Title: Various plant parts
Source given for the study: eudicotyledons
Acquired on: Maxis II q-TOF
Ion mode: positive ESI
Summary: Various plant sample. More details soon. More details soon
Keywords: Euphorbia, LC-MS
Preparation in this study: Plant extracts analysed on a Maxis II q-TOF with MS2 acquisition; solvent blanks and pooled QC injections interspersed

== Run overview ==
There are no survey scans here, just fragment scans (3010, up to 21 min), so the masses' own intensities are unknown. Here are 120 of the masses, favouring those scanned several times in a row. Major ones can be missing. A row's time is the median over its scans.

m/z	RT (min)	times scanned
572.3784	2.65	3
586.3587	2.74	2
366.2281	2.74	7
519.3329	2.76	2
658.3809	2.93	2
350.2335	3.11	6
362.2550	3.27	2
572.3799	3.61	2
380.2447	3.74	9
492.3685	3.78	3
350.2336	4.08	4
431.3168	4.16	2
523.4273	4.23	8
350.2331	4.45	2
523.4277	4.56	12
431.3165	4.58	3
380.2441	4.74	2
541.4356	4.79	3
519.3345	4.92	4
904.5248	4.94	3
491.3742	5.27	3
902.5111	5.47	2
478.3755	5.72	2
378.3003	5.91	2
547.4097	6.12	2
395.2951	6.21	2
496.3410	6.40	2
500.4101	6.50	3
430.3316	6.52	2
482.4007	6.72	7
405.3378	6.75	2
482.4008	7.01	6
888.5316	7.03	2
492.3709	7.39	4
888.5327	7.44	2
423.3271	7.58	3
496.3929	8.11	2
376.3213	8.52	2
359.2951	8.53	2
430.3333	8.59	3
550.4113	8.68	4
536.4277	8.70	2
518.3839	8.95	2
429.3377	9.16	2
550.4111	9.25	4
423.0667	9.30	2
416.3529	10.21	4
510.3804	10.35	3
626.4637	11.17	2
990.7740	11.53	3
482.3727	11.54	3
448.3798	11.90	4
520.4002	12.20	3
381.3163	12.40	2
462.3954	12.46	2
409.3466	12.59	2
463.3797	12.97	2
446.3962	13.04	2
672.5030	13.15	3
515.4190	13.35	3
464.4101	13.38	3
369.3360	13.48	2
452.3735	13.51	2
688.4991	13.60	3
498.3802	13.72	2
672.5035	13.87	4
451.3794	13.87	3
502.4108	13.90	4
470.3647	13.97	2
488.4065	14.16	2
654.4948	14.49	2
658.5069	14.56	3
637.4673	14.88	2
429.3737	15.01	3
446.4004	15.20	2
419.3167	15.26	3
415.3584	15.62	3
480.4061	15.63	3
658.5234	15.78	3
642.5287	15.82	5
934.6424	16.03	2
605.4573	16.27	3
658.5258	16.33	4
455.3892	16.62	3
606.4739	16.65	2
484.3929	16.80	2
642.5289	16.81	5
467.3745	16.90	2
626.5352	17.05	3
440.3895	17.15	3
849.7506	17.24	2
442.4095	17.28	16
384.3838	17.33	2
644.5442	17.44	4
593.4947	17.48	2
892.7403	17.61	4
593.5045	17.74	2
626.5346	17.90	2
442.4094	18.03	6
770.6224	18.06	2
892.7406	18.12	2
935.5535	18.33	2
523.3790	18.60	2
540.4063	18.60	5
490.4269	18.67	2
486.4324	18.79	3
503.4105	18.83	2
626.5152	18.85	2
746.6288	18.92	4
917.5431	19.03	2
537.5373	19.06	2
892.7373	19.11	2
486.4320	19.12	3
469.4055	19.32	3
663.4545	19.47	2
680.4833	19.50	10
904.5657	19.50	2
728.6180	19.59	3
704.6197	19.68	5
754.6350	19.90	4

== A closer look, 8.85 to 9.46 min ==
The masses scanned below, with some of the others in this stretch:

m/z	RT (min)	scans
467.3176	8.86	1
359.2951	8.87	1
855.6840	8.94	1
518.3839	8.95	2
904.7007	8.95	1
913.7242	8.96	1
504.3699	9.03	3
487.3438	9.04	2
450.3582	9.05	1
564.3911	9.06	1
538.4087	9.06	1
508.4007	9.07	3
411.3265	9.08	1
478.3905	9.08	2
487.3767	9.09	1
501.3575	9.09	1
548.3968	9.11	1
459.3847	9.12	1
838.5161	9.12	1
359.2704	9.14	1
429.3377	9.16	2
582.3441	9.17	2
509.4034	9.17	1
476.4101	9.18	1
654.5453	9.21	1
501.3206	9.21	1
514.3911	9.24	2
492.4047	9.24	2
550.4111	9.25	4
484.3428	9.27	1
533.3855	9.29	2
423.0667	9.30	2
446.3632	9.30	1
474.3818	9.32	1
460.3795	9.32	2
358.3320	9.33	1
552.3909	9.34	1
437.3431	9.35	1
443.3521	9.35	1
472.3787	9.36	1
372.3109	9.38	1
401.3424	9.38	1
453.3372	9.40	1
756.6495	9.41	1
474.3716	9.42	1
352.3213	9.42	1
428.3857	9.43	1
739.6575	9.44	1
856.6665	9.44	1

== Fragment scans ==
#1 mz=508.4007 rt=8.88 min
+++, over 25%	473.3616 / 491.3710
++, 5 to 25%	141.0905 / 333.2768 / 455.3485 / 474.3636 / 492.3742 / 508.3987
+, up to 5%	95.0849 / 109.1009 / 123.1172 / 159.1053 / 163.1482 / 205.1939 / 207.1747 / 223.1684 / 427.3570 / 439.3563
C30H54NO5+; most likely C30H50O5 as [M+NH4]+. No structure assigned.
Annotated peaks:
  508.3987 = C30H54NO5+ (precursor)
  491.3710 = C30H51O5+ loss of NH3
  473.3616 = C30H49O4+ loss of H2O + NH3
  141.0905 = C8H13O2+

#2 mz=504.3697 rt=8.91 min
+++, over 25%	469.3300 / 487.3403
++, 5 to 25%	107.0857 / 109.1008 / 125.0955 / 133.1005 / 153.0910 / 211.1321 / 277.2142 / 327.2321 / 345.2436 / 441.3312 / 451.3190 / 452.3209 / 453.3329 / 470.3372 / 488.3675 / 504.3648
C30H50NO5+; most likely C30H46O5 as [M+NH4]+. No structure assigned.
Annotated peaks:
  504.3648 = C30H50NO5+ (precursor)
  487.3403 = C30H47O5+ loss of NH3
  470.3372 = C30H46O4+•
  469.3300 = C30H45O4+ loss of H2O + NH3
  451.3190 = C30H43O3+ loss of 2 H2O + NH3
  345.2436 = C22H33O3+ loss of C8H17NO2
  327.2321 = C22H31O2+ loss of C8H19NO3
  211.1321 = C12H19O3+
  153.0910 = C9H13O2+
  125.0955 = C8H13O+
  109.1008 = C8H13+
  107.0857 = C8H11+

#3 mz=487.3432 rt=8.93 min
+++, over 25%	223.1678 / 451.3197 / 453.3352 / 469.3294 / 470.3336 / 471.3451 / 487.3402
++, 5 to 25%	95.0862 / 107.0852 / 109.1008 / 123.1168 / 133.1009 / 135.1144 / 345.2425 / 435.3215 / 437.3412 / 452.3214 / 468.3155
Ion formula C30H47O5+; adduct and structure open.

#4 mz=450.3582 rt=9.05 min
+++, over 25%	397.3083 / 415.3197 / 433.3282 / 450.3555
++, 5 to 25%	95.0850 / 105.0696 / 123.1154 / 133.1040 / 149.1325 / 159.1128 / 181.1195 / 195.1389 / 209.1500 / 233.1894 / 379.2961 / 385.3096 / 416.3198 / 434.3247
Best ion formula, uncertain: C27H48NO4+. Another ion of the same compound would help confirm this.
Annotated peaks:
  450.3555 = C27H48NO4+ (precursor)
  434.3247 = C26H44NO4+ loss of CH4
  415.3197 = C27H43O3+ loss of H2O + NH3
  397.3083 = C27H41O2+ loss of 2 H2O + NH3
  385.3096 = C26H41O2+
  233.1894 = C16H25O+
  195.1389 = C12H19O2+
  105.0696 = C8H9+
  95.0850 = C7H11+

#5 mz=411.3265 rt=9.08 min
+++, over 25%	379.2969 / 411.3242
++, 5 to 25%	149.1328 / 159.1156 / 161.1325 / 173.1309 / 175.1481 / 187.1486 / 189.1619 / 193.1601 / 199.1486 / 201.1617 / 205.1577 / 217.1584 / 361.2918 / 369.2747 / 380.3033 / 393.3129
Best ion formula, uncertain: C28H43O2+.

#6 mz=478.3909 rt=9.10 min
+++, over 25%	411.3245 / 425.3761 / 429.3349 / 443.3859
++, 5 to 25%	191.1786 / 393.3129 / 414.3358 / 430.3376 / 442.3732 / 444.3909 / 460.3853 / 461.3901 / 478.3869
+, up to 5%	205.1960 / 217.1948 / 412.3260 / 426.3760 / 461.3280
C29H52NO4+; most likely C29H48O4 as [M+NH4]+. No structure assigned.
Annotated peaks:
  478.3869 = C29H52NO4+ (precursor)
  429.3349 = C28H45O3+
  414.3358 = C27H44NO2+
  411.3245 = C28H43O2+
  217.1948 = C16H25+
  191.1786 = C14H23+

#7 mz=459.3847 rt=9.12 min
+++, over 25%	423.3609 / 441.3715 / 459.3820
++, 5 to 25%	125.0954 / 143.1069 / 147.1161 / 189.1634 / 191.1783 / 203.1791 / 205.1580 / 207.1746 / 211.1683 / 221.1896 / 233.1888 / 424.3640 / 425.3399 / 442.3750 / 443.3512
Ion formula C30H51O3+; adduct and structure open.
Annotated peaks:
  459.3820 = C30H51O3+ (precursor)
  443.3512 = C29H47O3+ loss of CH4
  441.3715 = C30H49O2+ loss of H2O
  425.3399 = C29H45O2+
  423.3609 = C30H47O+ loss of 2 H2O
  233.1888 = C16H25O+
  221.1896 = C15H25O+
  211.1683 = C13H23O2+
  207.1746 = C14H23O+
  205.1580 = C14H21O+
  203.1791 = C15H23+
  189.1634 = C14H21+
  143.1069 = C8H15O2+
  125.0954 = C8H13O+

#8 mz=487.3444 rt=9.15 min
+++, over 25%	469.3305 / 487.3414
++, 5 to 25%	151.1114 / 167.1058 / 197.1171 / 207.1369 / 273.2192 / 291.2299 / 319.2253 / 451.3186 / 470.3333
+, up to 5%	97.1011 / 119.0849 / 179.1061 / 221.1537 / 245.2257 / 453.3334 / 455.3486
Best ion formula, uncertain: C30H47O5+.
Annotated peaks:
  487.3414 = C30H47O5+ (precursor)
  469.3305 = C30H45O4+ loss of H2O
  451.3186 = C30H43O3+ loss of 2 H2O
  319.2253 = C20H31O3+ loss of C10H16O2
  245.2257 = C18H29+
  221.1537 = C14H21O2+
  207.1369 = C13H19O2+
  197.1171 = C11H17O3+
  179.1061 = C11H15O2+
  167.1058 = C10H15O2+
  151.1114 = C10H15O+
  119.0849 = C9H11+
  97.1011 = C7H13+

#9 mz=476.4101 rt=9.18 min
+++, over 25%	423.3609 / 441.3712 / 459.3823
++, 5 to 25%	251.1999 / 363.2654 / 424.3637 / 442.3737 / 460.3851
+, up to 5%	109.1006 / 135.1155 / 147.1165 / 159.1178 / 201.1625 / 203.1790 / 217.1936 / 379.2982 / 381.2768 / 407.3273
C30H54NO3+; most likely C30H50O3 as [M+NH4]+. No structure assigned.
Annotated peaks:
  459.3823 = C30H51O3+ loss of NH3
  441.3712 = C30H49O2+ loss of H2O + NH3
  423.3609 = C30H47O+ loss of 2 H2O + NH3
  251.1999 = C16H27O2+
  109.1006 = C8H13+

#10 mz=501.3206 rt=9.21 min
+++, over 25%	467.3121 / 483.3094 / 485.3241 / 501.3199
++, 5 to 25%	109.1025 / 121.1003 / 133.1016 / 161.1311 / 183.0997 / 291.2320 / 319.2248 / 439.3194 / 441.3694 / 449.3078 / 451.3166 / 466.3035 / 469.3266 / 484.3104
Best ion formula, uncertain: C30H45O6+.

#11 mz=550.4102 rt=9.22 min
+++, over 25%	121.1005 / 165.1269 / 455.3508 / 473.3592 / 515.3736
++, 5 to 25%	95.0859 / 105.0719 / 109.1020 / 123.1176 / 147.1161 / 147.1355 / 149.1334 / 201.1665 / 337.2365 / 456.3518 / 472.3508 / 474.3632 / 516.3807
C32H56NO6+; most likely C32H52O6 as [M+NH4]+. No structure assigned.
Annotated peaks:
  515.3736 = C32H51O5+ loss of H2O + NH3
  455.3508 = C30H47O3+
  337.2365 = C20H33O4+
  165.1269 = C11H17O+
  109.1020 = C8H13+
  95.0859 = C7H11+

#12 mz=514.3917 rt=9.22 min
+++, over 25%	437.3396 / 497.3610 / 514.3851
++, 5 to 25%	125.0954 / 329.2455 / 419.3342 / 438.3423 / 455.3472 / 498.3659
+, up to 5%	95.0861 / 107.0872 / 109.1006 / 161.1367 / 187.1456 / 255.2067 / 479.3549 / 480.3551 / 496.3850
Best ion formula, uncertain: C32H52NO4+.
Annotated peaks:
  514.3851 = C32H52NO4+ (precursor)
  497.3610 = C32H49O4+ loss of NH3
  437.3396 = C30H45O2+ loss of C2H7NO2
  125.0954 = C8H13O+

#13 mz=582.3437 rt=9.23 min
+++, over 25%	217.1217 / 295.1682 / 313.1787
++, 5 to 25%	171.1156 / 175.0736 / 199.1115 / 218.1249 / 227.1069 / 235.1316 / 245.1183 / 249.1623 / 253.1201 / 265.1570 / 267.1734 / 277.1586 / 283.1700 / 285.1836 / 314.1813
C34H48NO7+; most likely C34H44O7 as [M+NH4]+. No structure assigned. Likely class: Prenol lipids.
Annotated peaks:
  313.1787 = C20H25O3+
  295.1682 = C20H23O2+
  285.1836 = C19H25O2+
  283.1700 = C19H23O2+
  277.1586 = C20H21O+
  267.1734 = C19H23O+
  249.1623 = C19H21+
  245.1183 = C15H17O3+
  235.1316 = C14H19O3+
  227.1069 = C15H15O2+
  217.1217 = C14H17O2+
  199.1115 = C14H15O+

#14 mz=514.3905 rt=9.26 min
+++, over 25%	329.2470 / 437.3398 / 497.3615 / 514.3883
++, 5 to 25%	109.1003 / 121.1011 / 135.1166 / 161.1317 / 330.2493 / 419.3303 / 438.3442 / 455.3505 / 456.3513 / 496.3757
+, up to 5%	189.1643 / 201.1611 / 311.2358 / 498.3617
Best ion formula, uncertain: C32H52NO4+.
Annotated peaks:
  514.3883 = C32H52NO4+ (precursor)
  497.3615 = C32H49O4+ loss of NH3
  496.3757 = C32H50NO3+ loss of H2O
  455.3505 = C30H47O3+ loss of C2H5NO
  437.3398 = C30H45O2+ loss of C2H7NO2
  419.3303 = C30H43O+
  329.2470 = C22H33O2+ loss of C10H19NO2
  311.2358 = C22H31O+
  189.1643 = C14H21+
  109.1003 = C8H13+

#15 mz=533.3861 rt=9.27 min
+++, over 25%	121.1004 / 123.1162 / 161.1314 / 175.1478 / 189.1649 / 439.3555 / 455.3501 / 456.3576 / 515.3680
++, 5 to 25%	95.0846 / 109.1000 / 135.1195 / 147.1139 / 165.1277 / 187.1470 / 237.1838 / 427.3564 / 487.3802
Comes out with scan 11, and the two masses fit one molecule, C32H52O6, as [M+NH4]+ there and [M+H]+ here. So this ion is probably C32H53O6+.
Annotated peaks:
  487.3802 = C31H51O4+ loss of CH2O2
  456.3576 = C30H48O3+•
  455.3501 = C30H47O3+ loss of C2H6O3
  439.3555 = C30H47O2+ loss of C2H6O4
  427.3564 = C29H47O2+ loss of C3H6O4
  237.1838 = C15H25O2+
  187.1470 = C14H19+
  165.1277 = C11H17O+
  95.0846 = C7H11+

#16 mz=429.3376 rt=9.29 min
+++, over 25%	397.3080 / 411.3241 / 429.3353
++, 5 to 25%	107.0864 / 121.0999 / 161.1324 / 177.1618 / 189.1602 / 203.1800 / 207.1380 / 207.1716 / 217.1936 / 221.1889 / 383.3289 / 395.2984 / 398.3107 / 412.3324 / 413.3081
Ion formula C28H45O3+; adduct and structure open.
Annotated peaks:
  429.3353 = C28H45O3+ (precursor)
  412.3324 = C28H44O2+•
  411.3241 = C28H43O2+ loss of H2O
  397.3080 = C27H41O2+ loss of CH4O
  383.3289 = C27H43O+ loss of CH2O2
  221.1889 = C15H25O+
  207.1380 = C13H19O2+
  203.1800 = C15H23+
  107.0864 = C8H11+

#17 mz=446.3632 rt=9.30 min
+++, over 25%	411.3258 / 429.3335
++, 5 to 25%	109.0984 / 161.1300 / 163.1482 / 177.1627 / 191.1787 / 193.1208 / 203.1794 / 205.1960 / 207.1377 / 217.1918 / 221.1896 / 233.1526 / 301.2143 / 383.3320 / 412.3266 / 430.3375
Ion formula C28H48NO3+; adduct and structure open. Another ion of the same compound would help confirm this.

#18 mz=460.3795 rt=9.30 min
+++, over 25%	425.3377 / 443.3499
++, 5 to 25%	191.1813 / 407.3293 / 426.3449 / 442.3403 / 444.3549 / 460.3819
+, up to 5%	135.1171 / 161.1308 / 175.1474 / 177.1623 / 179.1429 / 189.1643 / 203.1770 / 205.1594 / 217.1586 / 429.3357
C29H50NO3+; most likely C29H46O3 as [M+NH4]+. No structure assigned.
Annotated peaks:
  460.3819 = C29H50NO3+ (precursor)
  443.3499 = C29H47O3+ loss of NH3
  429.3357 = C28H45O3+ loss of CH5N
  407.3293 = C29H43O+ loss of 2 H2O + NH3
  205.1594 = C14H21O+
  189.1643 = C14H21+
  179.1429 = C12H19O+

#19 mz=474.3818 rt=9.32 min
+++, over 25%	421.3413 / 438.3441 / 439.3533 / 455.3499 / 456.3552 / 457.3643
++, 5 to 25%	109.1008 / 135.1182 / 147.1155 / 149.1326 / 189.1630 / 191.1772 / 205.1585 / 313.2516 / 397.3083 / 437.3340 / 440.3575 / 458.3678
Small ions: 109.1008 C8H13+.

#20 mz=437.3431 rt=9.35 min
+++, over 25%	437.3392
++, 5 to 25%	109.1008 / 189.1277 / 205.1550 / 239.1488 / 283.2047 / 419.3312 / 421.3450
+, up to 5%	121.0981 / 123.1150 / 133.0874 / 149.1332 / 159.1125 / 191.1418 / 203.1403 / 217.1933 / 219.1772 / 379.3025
Best ion formula, uncertain: C30H45O2+.

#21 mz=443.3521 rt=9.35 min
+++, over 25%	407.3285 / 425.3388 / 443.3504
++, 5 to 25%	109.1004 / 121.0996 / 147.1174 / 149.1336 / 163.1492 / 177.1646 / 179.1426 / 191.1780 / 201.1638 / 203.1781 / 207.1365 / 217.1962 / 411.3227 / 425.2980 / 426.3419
Ion formula C29H47O3+; adduct and structure open.

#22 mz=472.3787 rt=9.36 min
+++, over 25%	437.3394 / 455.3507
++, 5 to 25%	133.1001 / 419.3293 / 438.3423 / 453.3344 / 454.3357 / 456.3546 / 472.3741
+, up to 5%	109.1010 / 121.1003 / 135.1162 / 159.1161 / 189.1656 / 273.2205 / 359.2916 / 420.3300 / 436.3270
C30H50NO3+; most likely C30H46O3 as [M+NH4]+. No structure assigned.
Annotated peaks:
  472.3741 = C30H50NO3+ (precursor)
  455.3507 = C30H47O3+ loss of NH3
  437.3394 = C30H45O2+ loss of H2O + NH3
  419.3293 = C30H43O+ loss of 2 H2O + NH3
  109.1010 = C8H13+

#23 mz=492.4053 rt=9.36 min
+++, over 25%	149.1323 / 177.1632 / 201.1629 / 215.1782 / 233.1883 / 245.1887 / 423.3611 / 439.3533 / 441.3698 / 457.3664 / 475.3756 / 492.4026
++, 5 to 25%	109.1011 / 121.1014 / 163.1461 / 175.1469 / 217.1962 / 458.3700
Best ion formula, uncertain: C30H54NO4+.
Annotated peaks:
  492.4026 = C30H54NO4+ (precursor)
  475.3756 = C30H51O4+ loss of NH3
  457.3664 = C30H49O3+ loss of H2O + NH3
  245.1887 = C17H25O+
  217.1962 = C16H25+
  215.1782 = C16H23+
  201.1629 = C15H21+
  177.1632 = C13H21+
  109.1011 = C8H13+

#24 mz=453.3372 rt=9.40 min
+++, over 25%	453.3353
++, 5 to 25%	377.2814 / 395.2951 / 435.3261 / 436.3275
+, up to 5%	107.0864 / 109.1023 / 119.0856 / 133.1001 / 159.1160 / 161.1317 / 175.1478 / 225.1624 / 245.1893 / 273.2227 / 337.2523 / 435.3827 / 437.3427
Ion formula C30H45O3+; adduct and structure open.
Annotated peaks:
  453.3353 = C30H45O3+ (precursor)
  435.3261 = C30H43O2+ loss of H2O
  395.2951 = C27H39O2+ loss of C3H6O
  337.2523 = C24H33O+ loss of C6H12O2
  273.2227 = C19H29O+ loss of C11H16O2
  245.1893 = C17H25O+
  159.1160 = C12H15+
  119.0856 = C9H11+
  107.0864 = C8H11+

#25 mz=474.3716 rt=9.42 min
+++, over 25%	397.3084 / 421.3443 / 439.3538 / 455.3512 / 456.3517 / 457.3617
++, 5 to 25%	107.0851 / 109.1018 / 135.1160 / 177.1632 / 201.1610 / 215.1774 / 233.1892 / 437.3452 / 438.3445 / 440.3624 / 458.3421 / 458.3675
Small ions: 109.1018 C8H13+, 107.0851 C8H11+.

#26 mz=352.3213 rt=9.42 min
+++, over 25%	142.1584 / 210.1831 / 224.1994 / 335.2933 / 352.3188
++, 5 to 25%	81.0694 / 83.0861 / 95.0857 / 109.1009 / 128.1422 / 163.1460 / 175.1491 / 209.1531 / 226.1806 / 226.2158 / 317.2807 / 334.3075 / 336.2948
Ion formula C22H42NO2+; adduct and structure open.
Annotated peaks:
  352.3188 = C22H42NO2+ (precursor)
  335.2933 = C22H39O2+ loss of NH3
  226.2158 = C14H28NO+ loss of C8H14O
  226.1806 = C13H24NO2+ loss of C9H18
  209.1531 = C13H21O2+ loss of C9H21N
  142.1584 = C9H20N+
  109.1009 = C8H13+
  95.0857 = C7H11+
  83.0861 = C6H11+
  81.0694 = C6H9+

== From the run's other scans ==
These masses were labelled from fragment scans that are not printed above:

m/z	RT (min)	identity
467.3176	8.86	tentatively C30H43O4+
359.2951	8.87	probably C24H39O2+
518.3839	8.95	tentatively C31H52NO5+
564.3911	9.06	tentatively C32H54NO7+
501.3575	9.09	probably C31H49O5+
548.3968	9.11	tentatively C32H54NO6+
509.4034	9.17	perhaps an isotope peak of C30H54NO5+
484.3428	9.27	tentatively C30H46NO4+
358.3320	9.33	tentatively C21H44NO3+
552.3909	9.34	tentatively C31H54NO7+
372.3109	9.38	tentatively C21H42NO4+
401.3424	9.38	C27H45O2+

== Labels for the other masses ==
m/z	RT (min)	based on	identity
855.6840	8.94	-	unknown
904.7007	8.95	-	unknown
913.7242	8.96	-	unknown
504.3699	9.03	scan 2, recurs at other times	probably C30H46O5 [M+NH4]+ (perhaps background, or a peak's tail)
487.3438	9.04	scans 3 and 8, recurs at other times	probably C30H47O5+ (perhaps background, or a peak's tail)
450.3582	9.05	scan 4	tentatively C27H48NO4+
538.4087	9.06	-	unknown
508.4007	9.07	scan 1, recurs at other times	probably C30H50O5 [M+NH4]+ (perhaps background, or a peak's tail)
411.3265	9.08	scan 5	tentatively C28H43O2+
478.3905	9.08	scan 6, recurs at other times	probably C29H48O4 [M+NH4]+ (perhaps background, or a peak's tail)
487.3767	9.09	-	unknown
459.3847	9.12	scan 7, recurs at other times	C30H51O3+ (perhaps background, or a peak's tail)
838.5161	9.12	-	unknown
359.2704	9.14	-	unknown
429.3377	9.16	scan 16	C28H45O3+
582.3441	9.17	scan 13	probably C34H44O7 [M+NH4]+
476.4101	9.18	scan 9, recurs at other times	probably C30H50O3 [M+NH4]+ (perhaps background, or a peak's tail)
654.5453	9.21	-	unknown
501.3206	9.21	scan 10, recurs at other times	tentatively C30H45O6+ (perhaps background, or a peak's tail)
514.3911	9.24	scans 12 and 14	tentatively C32H52NO4+
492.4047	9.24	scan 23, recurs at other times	tentatively C30H54NO4+ (perhaps background, or a peak's tail)
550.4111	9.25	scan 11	probably C32H52O6 [M+NH4]+
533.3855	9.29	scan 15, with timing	probably [M+H]+ of the molecule that gives 550.4111 (C32H52O6)
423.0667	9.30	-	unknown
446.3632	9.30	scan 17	probably C28H48NO3+
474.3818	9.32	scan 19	unknown
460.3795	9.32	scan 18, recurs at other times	probably C29H46O3 [M+NH4]+ (perhaps background, or a peak's tail)
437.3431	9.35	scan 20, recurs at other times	tentatively C30H45O2+ (perhaps background, or a peak's tail)
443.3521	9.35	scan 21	probably C29H47O3+
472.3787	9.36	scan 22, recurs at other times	probably C30H46O3 [M+NH4]+ (perhaps background, or a peak's tail)
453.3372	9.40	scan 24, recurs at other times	C30H45O3+ (perhaps background, or a peak's tail)
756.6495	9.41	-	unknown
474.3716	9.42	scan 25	unknown
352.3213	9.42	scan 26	C22H42NO2+
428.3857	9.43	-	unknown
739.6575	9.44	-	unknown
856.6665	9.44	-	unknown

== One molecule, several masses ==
- At 9.25 min, 2 masses probably come from one molecule, C32H52O6: 550.4111 [M+NH4]+ and 533.3855 [M+H]+.